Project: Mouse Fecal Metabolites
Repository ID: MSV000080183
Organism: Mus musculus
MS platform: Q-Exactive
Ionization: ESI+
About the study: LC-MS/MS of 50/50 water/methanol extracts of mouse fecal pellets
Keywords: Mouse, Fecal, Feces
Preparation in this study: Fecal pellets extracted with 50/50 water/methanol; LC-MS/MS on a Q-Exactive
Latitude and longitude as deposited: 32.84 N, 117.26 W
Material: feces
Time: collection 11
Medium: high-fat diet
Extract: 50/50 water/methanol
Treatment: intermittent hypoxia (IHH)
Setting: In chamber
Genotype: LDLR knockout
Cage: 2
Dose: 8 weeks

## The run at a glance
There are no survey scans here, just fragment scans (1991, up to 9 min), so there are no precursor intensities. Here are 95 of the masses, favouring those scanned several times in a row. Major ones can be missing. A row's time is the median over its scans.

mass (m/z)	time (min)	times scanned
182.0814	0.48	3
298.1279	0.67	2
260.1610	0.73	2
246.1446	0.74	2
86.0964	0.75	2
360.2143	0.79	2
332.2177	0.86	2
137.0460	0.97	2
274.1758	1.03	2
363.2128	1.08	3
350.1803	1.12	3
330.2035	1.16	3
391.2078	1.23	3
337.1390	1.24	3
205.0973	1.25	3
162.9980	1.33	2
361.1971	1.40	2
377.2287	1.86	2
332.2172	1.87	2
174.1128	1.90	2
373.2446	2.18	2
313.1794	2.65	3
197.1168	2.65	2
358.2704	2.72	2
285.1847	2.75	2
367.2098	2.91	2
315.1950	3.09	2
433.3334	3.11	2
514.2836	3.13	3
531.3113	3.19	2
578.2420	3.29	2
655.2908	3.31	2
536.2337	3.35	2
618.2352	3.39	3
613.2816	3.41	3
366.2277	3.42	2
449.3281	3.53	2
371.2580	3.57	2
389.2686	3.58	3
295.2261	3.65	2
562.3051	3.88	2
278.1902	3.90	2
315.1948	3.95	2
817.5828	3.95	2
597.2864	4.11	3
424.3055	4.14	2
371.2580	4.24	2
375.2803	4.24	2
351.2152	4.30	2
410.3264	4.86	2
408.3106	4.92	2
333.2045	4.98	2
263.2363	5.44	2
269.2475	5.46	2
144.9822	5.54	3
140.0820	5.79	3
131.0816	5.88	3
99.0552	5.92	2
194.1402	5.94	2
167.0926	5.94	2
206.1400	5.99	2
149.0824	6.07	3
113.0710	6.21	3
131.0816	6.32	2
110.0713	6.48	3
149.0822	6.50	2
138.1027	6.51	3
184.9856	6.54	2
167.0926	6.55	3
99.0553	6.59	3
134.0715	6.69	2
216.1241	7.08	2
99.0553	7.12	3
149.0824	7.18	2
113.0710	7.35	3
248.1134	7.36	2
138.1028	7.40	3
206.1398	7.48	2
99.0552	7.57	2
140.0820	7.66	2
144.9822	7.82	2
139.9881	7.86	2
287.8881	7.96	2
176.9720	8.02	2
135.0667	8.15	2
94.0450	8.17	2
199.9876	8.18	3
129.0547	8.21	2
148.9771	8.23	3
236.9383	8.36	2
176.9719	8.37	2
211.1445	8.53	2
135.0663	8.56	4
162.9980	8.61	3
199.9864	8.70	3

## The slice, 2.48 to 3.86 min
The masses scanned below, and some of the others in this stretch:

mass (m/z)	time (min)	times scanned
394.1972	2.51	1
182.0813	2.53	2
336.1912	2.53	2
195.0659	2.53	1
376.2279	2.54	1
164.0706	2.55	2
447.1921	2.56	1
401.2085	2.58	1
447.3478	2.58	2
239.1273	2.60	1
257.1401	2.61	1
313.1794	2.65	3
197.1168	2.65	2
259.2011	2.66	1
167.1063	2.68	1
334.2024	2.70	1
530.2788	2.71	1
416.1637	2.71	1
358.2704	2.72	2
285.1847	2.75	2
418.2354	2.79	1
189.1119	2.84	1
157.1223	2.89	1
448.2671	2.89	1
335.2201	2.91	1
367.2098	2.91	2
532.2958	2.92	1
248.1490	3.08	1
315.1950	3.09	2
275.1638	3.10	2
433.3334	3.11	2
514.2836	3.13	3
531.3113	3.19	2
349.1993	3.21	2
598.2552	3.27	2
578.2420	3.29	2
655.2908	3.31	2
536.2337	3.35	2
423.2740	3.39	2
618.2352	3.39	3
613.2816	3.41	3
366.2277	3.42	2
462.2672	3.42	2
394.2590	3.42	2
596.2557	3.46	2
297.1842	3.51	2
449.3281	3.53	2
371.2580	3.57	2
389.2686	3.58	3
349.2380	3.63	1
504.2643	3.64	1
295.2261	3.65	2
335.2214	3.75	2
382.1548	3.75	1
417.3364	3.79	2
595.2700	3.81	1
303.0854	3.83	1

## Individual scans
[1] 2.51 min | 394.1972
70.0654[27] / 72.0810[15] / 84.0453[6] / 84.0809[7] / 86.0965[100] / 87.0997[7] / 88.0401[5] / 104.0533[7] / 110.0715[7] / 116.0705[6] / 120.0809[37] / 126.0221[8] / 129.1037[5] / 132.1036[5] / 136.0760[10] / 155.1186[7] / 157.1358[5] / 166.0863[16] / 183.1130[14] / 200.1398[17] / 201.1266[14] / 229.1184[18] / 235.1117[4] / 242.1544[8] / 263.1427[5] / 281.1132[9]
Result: Ion C19H28N3O6+, likely [M+H]+ of C19H27N3O6; structure open.
Possible structures for C19H27N3O6 [M+H]+ (probability): Ile-Asp-Phe, CCC(C)C(N)C(=O)NC(CC(=O)O)C(=O)NC(Cc1ccccc1)C(=O)O: 20%; Leu-Asp-Phe, CC(C)CC(N)C(=O)NC(CC(=O)O)C(=O)NC(Cc1ccccc1)C(=O)O: 11%; none of these: 69%
Peak formulas, by exact mass: 70.0654 C4H8N+; 72.0810 C4H10N+; 84.0453 C4H6NO+; 84.0809 C5H10N+; 86.0965 C5H12N+; 88.0401 C3H6NO2+; 110.0715 C5H8N3+; 116.0705 C5H10NO2+; 120.0809 C8H10N+; 136.0760 C8H10NO+; 155.1186 C8H15N2O+; 166.0863 C9H12NO2+; 183.1130 C9H15N2O2+; 200.1398 C9H18N3O2+ (C10H10O4 lost); 201.1266 C14H17O+ (C5H11N3O5 lost); 229.1184 C10H17N2O4+ (C9H11NO2 lost); 235.1117 C17H15O+; 242.1544 C16H20NO+ (C3H8N2O5 lost); 281.1132 C13H17N2O5+ (C6H11NO lost)

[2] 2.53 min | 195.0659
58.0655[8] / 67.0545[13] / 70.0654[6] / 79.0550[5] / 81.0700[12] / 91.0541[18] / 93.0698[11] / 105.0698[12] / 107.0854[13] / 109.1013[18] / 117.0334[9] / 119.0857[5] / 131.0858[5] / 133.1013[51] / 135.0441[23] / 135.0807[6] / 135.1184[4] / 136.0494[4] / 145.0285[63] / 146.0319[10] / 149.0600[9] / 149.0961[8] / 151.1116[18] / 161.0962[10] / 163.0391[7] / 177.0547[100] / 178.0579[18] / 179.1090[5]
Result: Ion C10H11O4+, likely [M+H]+ of C10H10O4; structure open.
Peak formulas, by exact mass: 67.0545 C5H7+ (C5H4O4 lost); 79.0550 C6H7+ (C4H4O4 lost); 81.0700 C6H9+ (C4H2O4 lost); 91.0541 C7H7+ (C3H4O4 lost); 93.0698 C7H9+ (C3H2O4 lost); 105.0698 C8H9+ (C2H2O4 lost); 107.0854 C8H11+ (C2O4 lost); 117.0334 C8H5O+ (C2H6O3 lost); 135.0441 C8H7O2+ (C2H4O2 lost); 145.0285 C9H5O2+; 149.0600 C9H9O2+ (CH2O2 lost); 163.0391 C9H7O3+ (CH4O lost); 177.0547 C10H9O3+ (H2O lost)

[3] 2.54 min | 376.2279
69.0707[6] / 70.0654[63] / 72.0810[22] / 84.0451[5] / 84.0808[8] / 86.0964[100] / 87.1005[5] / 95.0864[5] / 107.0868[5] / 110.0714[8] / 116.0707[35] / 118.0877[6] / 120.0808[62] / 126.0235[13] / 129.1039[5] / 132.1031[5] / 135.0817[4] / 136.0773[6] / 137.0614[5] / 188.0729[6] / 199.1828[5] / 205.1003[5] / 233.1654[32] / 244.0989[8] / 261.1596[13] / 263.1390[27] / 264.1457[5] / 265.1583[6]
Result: Ion C17H34N3O4S+, likely [M+H]+ of C17H33N3O4S; structure open. A better scan would help confirm this.
Peak formulas, by exact mass: 69.0707 C5H9+; 70.0654 C4H8N+; 72.0810 C4H10N+; 84.0451 C4H6NO+; 84.0808 C5H10N+; 86.0964 C5H12N+; 95.0864 C7H11+; 110.0714 C5H8N3+; 116.0707 C5H10NO2+; 120.0808 C8H10N+; 188.0729 C8H14NO2S+ (C9H20N2O2 lost); 233.1654 C14H21N2O+; 244.0989 C11H18NO3S+ (C6H16N2O lost); 261.1596 C15H21N2O2+; 265.1583 C11H25N2O3S+ (C6H9NO lost)

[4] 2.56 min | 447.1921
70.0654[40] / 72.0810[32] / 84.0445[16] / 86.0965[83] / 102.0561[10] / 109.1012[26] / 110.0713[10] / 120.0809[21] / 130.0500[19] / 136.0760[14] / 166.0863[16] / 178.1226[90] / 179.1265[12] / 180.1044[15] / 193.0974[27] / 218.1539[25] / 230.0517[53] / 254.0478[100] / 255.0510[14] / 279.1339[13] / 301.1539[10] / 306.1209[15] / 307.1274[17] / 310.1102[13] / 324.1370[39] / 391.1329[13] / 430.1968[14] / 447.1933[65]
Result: By mass alone: 130.0500 C5H8NO3+, 120.0809 C8H10N+, 109.1012 C8H13+, 86.0965 C5H12N+, 84.0445 C4H6NO+, 72.0810 C4H10N+, 70.0654 C4H8N+. Often a marker: 120.0809 (phenylalanine immonium), 86.0965 (leucine or isoleucine immonium), 84.0445 (glutamate or glutamine fragment); isomers are possible.

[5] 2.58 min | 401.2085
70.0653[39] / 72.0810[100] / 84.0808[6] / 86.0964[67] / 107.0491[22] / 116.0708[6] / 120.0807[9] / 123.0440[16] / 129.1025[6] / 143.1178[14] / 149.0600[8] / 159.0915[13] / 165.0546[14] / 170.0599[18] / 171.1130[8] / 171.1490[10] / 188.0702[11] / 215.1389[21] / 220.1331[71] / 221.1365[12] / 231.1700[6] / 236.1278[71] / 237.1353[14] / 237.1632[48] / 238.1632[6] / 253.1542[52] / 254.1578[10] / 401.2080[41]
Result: Ion C22H29N2O5+, likely [M+H]+ of C22H28N2O5; structure open.
Possible structures for C22H28N2O5 [M+H]+ (probability): O=C(CCc1ccc(O)cc1)NCCCCNC(=O)CCc1ccc(O)c(O)c1 (in silico): 22%; none of these: 78%
Peak formulas, by exact mass: 70.0653 C4H8N+; 72.0810 C4H10N+; 84.0808 C5H10N+; 86.0964 C5H12N+; 107.0491 C7H7O+; 116.0708 C5H10NO2+; 120.0807 C8H10N+; 123.0440 C7H7O2+; 129.1025 C6H13N2O+; 143.1178 C7H15N2O+; 149.0600 C9H9O2+; 159.0915 C10H11N2+; 165.0546 C9H9O3+; 170.0599 C11H8NO+; 171.1130 C8H15N2O2+; 171.1490 C9H19N2O+; 188.0702 C11H10NO2+; 215.1389 C10H19N2O3+ (C12H10O2 lost); 220.1331 C13H18NO2+ (C9H11NO3 lost); 231.1700 C11H23N2O3+ (C11H6O2 lost); 236.1278 C13H18NO3+ (C9H11NO2 lost); 237.1353 C13H19NO3+•; 237.1632 C18H21+ (C4H8N2O5 lost); 253.1542 C13H21N2O3+ (C9H8O2 lost); 401.2080 precursor

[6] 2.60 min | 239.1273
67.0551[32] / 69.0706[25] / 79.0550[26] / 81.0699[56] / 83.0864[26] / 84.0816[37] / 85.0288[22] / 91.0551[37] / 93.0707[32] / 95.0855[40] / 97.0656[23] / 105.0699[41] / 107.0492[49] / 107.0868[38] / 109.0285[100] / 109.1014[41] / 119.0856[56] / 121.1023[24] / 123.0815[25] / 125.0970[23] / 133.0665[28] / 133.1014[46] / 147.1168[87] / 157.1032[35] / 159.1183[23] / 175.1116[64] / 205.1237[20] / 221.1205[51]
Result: Losses from the precursor: CH2O2 + H2O to 175.1116, C6H10O4 to 93.0707. By mass alone: 147.1168 C11H15+, 133.1014 C10H13+, 125.0970 C8H13O+, 123.0815 C8H11O+, 119.0856 C9H11+, 109.1014 C8H13+, 105.0699 C8H9+, 97.0656 C6H9O+, 95.0855 C7H11+, 93.0707 C7H9+, 91.0551 C7H7+, 85.0288 C4H5O2+, 84.0816 C5H10N+, 83.0864 C6H11+, 81.0699 C6H9+, 79.0550 C6H7+, 69.0706 C5H9+, 67.0551 C5H7+. Often a marker: 91.0551 (benzyl or tropylium), 84.0816 (lysine or pipecolate immonium); isomers are possible.

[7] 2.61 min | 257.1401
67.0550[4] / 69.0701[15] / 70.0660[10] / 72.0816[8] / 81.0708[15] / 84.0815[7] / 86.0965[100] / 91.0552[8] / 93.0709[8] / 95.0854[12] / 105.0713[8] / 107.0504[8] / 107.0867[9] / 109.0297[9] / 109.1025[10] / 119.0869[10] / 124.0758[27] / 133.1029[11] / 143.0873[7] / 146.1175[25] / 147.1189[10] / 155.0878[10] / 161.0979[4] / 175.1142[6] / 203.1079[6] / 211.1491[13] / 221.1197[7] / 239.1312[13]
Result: By mass alone: 95.0854 C7H11+, 93.0709 C7H9+, 91.0552 C7H7+, 86.0965 C5H12N+, 84.0815 C5H10N+, 81.0708 C6H9+, 72.0816 C4H10N+, 70.0660 C4H8N+, 69.0701 C5H9+. Often a marker: 86.0965 (leucine or isoleucine immonium); isomers are possible. Formula candidates: C14H17N4O+ 0.25.

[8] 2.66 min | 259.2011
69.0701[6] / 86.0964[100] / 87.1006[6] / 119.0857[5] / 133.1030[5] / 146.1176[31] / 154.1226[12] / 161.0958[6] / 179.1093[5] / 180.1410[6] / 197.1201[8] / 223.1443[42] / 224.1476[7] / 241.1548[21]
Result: Ion C13H27N2O3+, likely [M+H]+ of C13H26N2O3; structure open. A better scan would help confirm this.
Peak formulas, by exact mass: 69.0701 C5H9+ (C8H18N2O3 lost); 86.0964 C5H12N+ (C8H15NO3 lost); 119.0857 C9H11+; 146.1176 C7H16NO2+ (C6H11NO lost); 154.1226 C9H16NO+ (C4H11NO2 lost)

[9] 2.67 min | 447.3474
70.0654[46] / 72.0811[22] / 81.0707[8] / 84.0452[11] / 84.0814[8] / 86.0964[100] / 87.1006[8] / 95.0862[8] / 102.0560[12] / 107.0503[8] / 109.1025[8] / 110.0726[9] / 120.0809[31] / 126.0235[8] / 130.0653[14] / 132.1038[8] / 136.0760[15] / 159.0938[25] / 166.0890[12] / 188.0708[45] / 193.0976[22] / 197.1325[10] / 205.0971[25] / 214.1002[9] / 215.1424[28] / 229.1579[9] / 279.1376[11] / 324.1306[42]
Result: By mass alone: 130.0653 C9H8N+, 120.0809 C8H10N+, 102.0560 C4H8NO2+, 95.0862 C7H11+, 86.0964 C5H12N+, 84.0814 C5H10N+, 84.0452 C4H6NO+, 81.0707 C6H9+, 72.0811 C4H10N+, 70.0654 C4H8N+. Often a marker: 120.0809 (phenylalanine immonium), 86.0964 (leucine or isoleucine immonium), 70.0654 (proline immonium); isomers are possible.

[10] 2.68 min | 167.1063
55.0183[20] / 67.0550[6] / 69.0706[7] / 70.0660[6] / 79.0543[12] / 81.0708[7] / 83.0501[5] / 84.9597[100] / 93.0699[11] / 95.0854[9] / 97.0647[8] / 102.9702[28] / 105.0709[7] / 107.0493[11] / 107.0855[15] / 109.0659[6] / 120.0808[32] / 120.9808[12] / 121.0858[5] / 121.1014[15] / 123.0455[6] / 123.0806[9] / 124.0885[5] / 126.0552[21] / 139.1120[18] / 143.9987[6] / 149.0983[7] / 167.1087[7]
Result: Losses from the precursor: CO to 139.1120, CH2O2 to 121.1014, C2H4O2 to 107.0855. By mass alone: 121.1014 C9H13+, 120.0808 C8H10N+, 107.0855 C8H11+, 105.0709 C8H9+, 95.0854 C7H11+, 93.0699 C7H9+, 83.0501 C5H7O+, 81.0708 C6H9+, 79.0543 C6H7+, 69.0706 C5H9+, 67.0550 C5H7+, 55.0183 C3H3O+. Often a marker: 120.0808 (phenylalanine immonium); isomers are possible.

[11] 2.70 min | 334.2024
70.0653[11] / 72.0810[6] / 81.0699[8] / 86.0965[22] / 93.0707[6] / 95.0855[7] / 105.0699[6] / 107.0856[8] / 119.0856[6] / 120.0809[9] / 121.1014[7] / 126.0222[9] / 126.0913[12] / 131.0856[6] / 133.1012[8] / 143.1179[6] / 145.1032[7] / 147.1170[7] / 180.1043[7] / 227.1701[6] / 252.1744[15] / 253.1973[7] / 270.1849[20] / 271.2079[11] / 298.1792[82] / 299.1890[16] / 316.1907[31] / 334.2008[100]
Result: Ion formula probably C19H28NO4+. A better scan would help confirm this.
Peak formulas, by exact mass: 70.0653 C4H8N+; 72.0810 C4H10N+; 81.0699 C6H9+; 86.0965 C5H12N+; 93.0707 C7H9+; 95.0855 C7H11+; 105.0699 C8H9+; 107.0856 C8H11+; 119.0856 C9H11+; 120.0809 C8H10N+; 121.1014 C9H13+; 126.0913 C7H12NO+; 131.0856 C10H11+; 133.1012 C10H13+; 147.1170 C11H15+ (C8H13NO4 lost); 252.1744 C18H22N+; 270.1849 C18H24NO+ (CH2O2 + H2O lost); 298.1792 C19H24NO2+ (2 H2O lost); 299.1890 C19H25NO2+•; 316.1907 C19H26NO3+ (H2O lost); 334.2008 precursor

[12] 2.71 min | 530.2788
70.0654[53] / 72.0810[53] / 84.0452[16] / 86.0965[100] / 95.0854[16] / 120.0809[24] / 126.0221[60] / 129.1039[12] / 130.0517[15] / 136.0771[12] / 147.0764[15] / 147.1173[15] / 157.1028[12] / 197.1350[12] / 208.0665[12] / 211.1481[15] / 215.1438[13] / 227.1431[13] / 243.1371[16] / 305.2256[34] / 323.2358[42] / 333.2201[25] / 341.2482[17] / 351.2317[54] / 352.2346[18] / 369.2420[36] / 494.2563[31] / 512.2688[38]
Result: Ion C26H44NO8S+, likely [M+H]+ of C26H43NO8S; structure open. A better scan would help confirm this.
Possible structures for C26H43NO8S [M+H]+ (probability): CC(C=CC(=O)NCCS(=O)(=O)O)C1CCC2C3C(O)C(O)C4CC(O)CCC4(C)C3CC(O)C12C: 13%; CC(CCC(=O)NCCS(=O)(=O)O)C1CCC2C3C(O)CC4CC(O)CCC4(C)C3C(O)C(=O)C12C (in silico): 4%; none of these: 83%
Peak formulas, by exact mass: 70.0654 C4H8N+; 72.0810 C4H10N+; 84.0452 C4H6NO+; 86.0965 C5H12N+; 95.0854 C7H11+; 120.0809 C8H10N+; 126.0221 C2H8NO3S+; 147.1173 C11H15+; 197.1350 C12H21S+; 211.1481 C16H19+; 215.1438 C15H19O+; 227.1431 C16H19O+; 243.1371 C16H19O2+; 305.2256 C23H29+; 323.2358 C23H31O+; 333.2201 C24H29O+; 341.2482 C23H33O2+; 351.2317 C24H31O2+; 369.2420 C24H33O3+; 494.2563 C26H40NO6S+ (2 H2O lost); 512.2688 C26H42NO7S+ (H2O lost)

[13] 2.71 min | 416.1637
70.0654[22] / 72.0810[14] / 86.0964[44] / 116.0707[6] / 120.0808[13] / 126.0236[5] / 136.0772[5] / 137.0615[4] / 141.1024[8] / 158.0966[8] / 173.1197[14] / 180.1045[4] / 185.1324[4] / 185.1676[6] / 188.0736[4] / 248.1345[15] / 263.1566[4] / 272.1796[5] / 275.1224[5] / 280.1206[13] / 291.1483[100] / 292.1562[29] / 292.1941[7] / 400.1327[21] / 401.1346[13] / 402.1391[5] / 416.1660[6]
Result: Formula candidates: C21H26N3O4S+ 0.72. The first would be C21H25N3O4S as [M+H]+. Under C21H26N3O4S+: assigned product ions: 400.1327 C20H22N3O4S+, 292.1562 C16H22NO4+, 291.1483 C19H19N2O+, 275.1224 C15H19N2OS+, 263.1566 C15H23N2S+, 188.0736 C8H14NO2S+, 185.1324 C14H17+, 180.1045 C7H18NO2S+, 158.0966 C11H12N+, 141.1024 C7H13N2O+, 120.0808 C8H10N+, 116.0707 C5H10NO2+, 86.0964 C5H12N+, 72.0810 C4H10N+, 70.0654 C4H8N+.

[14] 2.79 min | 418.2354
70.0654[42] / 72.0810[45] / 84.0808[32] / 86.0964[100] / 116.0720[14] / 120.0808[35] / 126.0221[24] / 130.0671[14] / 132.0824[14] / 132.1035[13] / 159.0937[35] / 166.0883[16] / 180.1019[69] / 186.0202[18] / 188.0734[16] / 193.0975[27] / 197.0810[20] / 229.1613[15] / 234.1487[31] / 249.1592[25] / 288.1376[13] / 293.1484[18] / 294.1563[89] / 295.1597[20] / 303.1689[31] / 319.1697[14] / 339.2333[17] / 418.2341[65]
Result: By mass alone: 120.0808 C8H10N+, 86.0964 C5H12N+, 84.0808 C5H10N+, 72.0810 C4H10N+, 70.0654 C4H8N+. Often a marker: 120.0808 (phenylalanine immonium), 86.0964 (leucine or isoleucine immonium), 84.0808 (lysine or pipecolate immonium); isomers are possible.

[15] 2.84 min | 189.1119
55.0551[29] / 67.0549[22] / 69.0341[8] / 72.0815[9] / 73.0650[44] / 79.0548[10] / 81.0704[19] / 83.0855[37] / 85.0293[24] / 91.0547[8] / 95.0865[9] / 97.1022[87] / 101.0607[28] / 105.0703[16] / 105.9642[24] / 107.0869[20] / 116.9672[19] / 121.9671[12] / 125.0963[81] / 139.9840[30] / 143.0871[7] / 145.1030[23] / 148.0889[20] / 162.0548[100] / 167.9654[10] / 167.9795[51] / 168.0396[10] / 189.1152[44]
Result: Ion C9H17O4+, likely [M+H]+ of C9H16O4; structure open. Class: Fatty Acyls.
Possible structures for C9H16O4 [M+H]+ (probability): Azelaic acid, O=C(O)CCCCCCCC(=O)O: 22%; none of these: 78%
Peak formulas, by exact mass: 55.0551 C4H7+ (C5H10O4 lost); 67.0549 C5H7+ (C4H10O4 lost); 69.0341 C4H5O+ (C5H12O3 lost); 73.0650 C4H9O+ (C5H8O3 lost); 79.0548 C6H7+; 81.0704 C6H9+ (C3H8O4 lost); 83.0855 C6H11+ (C3H6O4 lost); 85.0293 C4H5O2+ (C5H12O2 lost); 91.0547 C7H7+; 95.0865 C7H11+ (C2H6O4 lost); 97.1022 C7H13+ (C2H4O4 lost); 101.0607 C5H9O2+ (C4H8O2 lost); 105.0703 C8H9+; 125.0963 C8H13O+ (CH2O2 + H2O lost)

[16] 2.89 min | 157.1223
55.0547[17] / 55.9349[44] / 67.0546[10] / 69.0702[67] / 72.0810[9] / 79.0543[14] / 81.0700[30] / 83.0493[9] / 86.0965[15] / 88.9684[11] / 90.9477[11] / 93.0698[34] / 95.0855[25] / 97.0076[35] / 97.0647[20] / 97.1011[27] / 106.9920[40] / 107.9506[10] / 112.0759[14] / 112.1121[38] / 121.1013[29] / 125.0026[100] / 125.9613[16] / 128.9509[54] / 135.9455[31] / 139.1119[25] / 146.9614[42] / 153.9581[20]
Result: Losses from the precursor: H2O to 139.1119, 2 H2O to 121.1013, C2H4O2 to 97.1011. By mass alone: 112.1121 C7H14N+, 97.1011 C7H13+, 95.0855 C7H11+, 86.0965 C5H12N+, 81.0700 C6H9+, 69.0702 C5H9+, 67.0546 C5H7+, 55.0547 C4H7+.

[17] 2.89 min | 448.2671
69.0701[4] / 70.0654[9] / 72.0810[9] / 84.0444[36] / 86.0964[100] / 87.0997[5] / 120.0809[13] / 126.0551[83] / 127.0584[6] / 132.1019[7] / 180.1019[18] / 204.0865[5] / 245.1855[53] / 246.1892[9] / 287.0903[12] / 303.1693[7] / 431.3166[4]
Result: By mass alone: 120.0809 C8H10N+, 86.0964 C5H12N+, 84.0444 C4H6NO+, 72.0810 C4H10N+, 70.0654 C4H8N+. Often a marker: 86.0964 (leucine or isoleucine immonium), 84.0444 (glutamate or glutamine fragment); isomers are possible.

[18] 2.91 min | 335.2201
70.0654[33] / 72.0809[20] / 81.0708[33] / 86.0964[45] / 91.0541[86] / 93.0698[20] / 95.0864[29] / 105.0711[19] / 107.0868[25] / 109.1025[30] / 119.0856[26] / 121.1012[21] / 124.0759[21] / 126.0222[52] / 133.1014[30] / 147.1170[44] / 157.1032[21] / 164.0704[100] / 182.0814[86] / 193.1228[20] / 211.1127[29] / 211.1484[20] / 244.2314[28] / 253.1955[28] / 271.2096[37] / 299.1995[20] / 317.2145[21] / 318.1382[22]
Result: Losses from the precursor: 2 H2O to 299.1995. By mass alone: 147.1170 C11H15+, 133.1014 C10H13+, 121.1012 C9H13+, 119.0856 C9H11+, 95.0864 C7H11+, 93.0698 C7H9+, 91.0541 C7H7+, 86.0964 C5H12N+, 81.0708 C6H9+, 72.0809 C4H10N+, 70.0654 C4H8N+. Often a marker: 91.0541 (benzyl or tropylium), 86.0964 (leucine or isoleucine immonium), 70.0654 (proline immonium); isomers are possible.

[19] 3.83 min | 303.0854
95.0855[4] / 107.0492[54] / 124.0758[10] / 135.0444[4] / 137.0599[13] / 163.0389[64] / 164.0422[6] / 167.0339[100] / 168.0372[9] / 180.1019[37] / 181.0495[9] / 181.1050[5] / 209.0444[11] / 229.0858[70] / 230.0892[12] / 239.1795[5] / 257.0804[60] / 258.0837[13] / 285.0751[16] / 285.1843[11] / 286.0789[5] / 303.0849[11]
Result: C16H14O6, [M+H]+: 3,5-dihydroxy-2-(4-hydroxyphenyl)-7-methoxy-2,3-dihydrochromen-4-one or an isomer (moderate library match). COc1cc(O)c2c(c1)OC(c1ccc(O)cc1)C(O)C2=O The spectrum does not separate it from COc1cc(O)c2c(c1)OC(c1ccc(O)cc1)C(=O)C2O.
Peak formulas, by exact mass: 107.0492 C7H7O+ (C9H8O5 lost); 135.0444 C8H7O2+ (C8H8O4 lost); 163.0389 C9H7O3+ (C7H8O3 lost); 167.0339 C8H7O4+ (C8H8O2 lost); 181.0495 C9H9O4+ (C7H6O2 lost); 209.0444 C10H9O5+ (C6H6O lost); 229.0858 C14H13O3+ (C2H2O3 lost); 257.0804 C15H13O4+ (CH2O2 lost); 285.0751 C16H13O5+ (H2O lost); 303.0849 precursor

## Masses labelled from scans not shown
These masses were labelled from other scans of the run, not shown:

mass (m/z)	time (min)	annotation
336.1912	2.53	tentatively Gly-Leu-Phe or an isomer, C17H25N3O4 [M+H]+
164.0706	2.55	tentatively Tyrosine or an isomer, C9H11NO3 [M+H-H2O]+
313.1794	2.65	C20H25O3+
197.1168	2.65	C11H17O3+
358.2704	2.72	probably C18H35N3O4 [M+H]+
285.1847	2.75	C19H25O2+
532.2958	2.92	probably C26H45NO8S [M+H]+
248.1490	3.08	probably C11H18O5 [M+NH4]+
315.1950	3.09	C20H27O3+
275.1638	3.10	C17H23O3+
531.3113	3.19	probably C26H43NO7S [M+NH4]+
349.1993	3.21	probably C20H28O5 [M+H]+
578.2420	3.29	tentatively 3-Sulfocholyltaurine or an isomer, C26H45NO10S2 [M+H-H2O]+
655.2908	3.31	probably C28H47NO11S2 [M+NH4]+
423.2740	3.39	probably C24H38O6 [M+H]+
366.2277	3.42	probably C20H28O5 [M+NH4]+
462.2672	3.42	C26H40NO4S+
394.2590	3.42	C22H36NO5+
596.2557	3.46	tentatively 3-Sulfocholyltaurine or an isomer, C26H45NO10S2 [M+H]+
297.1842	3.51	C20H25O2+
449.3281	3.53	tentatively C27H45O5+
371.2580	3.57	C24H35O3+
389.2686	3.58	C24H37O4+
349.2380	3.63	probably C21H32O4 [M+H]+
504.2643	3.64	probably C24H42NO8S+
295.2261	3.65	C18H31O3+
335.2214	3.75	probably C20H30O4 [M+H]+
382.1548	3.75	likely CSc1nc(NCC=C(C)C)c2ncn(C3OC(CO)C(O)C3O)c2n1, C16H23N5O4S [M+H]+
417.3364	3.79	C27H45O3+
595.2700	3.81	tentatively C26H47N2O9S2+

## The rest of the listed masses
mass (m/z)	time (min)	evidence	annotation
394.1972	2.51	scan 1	probably C19H27N3O6 [M+H]+
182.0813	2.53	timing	probably [M+H]+ of the molecule that gives 164.0706 (tentatively Tyrosine or an isomer)
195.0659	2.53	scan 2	probably C10H10O4 [M+H]+
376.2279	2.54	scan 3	probably C17H33N3O4S [M+H]+
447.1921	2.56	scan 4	not assigned
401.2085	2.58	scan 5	probably C22H28N2O5 [M+H]+
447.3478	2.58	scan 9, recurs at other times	not assigned (perhaps background, or a peak's tail)
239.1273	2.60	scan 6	not assigned
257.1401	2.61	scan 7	not assigned
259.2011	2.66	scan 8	probably C13H26N2O3 [M+H]+
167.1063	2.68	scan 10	not assigned
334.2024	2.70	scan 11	tentatively C19H28NO4+
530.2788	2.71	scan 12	probably C26H43NO8S [M+H]+
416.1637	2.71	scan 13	not assigned
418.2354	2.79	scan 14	not assigned
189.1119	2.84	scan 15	probably C9H16O4 [M+H]+
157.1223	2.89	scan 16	not assigned
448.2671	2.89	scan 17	not assigned
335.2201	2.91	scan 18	not assigned
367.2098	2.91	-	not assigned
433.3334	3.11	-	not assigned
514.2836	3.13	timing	probably [M+H]+ of the molecule that gives 531.3113 (C26H43NO7S)
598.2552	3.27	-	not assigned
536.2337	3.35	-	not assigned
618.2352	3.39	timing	probably [M+Na]+ of the molecule that gives 596.2557 (tentatively 3-Sulfocholyltaurine or an isomer)
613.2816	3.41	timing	probably [M+NH4]+ of the molecule that gives 596.2557 (tentatively 3-Sulfocholyltaurine or an isomer)
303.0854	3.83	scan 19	tentatively 3,5-dihydroxy-2-(4-hydroxyphenyl)-7-methoxy-2,3-dihydrochromen-4-one or an isomer, C16H14O6 [M+H]+

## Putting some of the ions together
- At 2.55 min, 2 masses probably come from one molecule, tentatively Tyrosine or an isomer (C9H11NO3): 164.0706 [M+H-H2O]+ and 182.0813 [M+H]+.
- At 3.19 min, 2 masses probably come from one molecule, C26H43NO7S: 531.3113 [M+NH4]+ and 514.2836 [M+H]+.
- At 3.46 min, 3 masses probably come from one molecule, tentatively 3-Sulfocholyltaurine or an isomer (C26H45NO10S2): 596.2557 [M+H]+, 618.2352 [M+Na]+ and 613.2816 [M+NH4]+.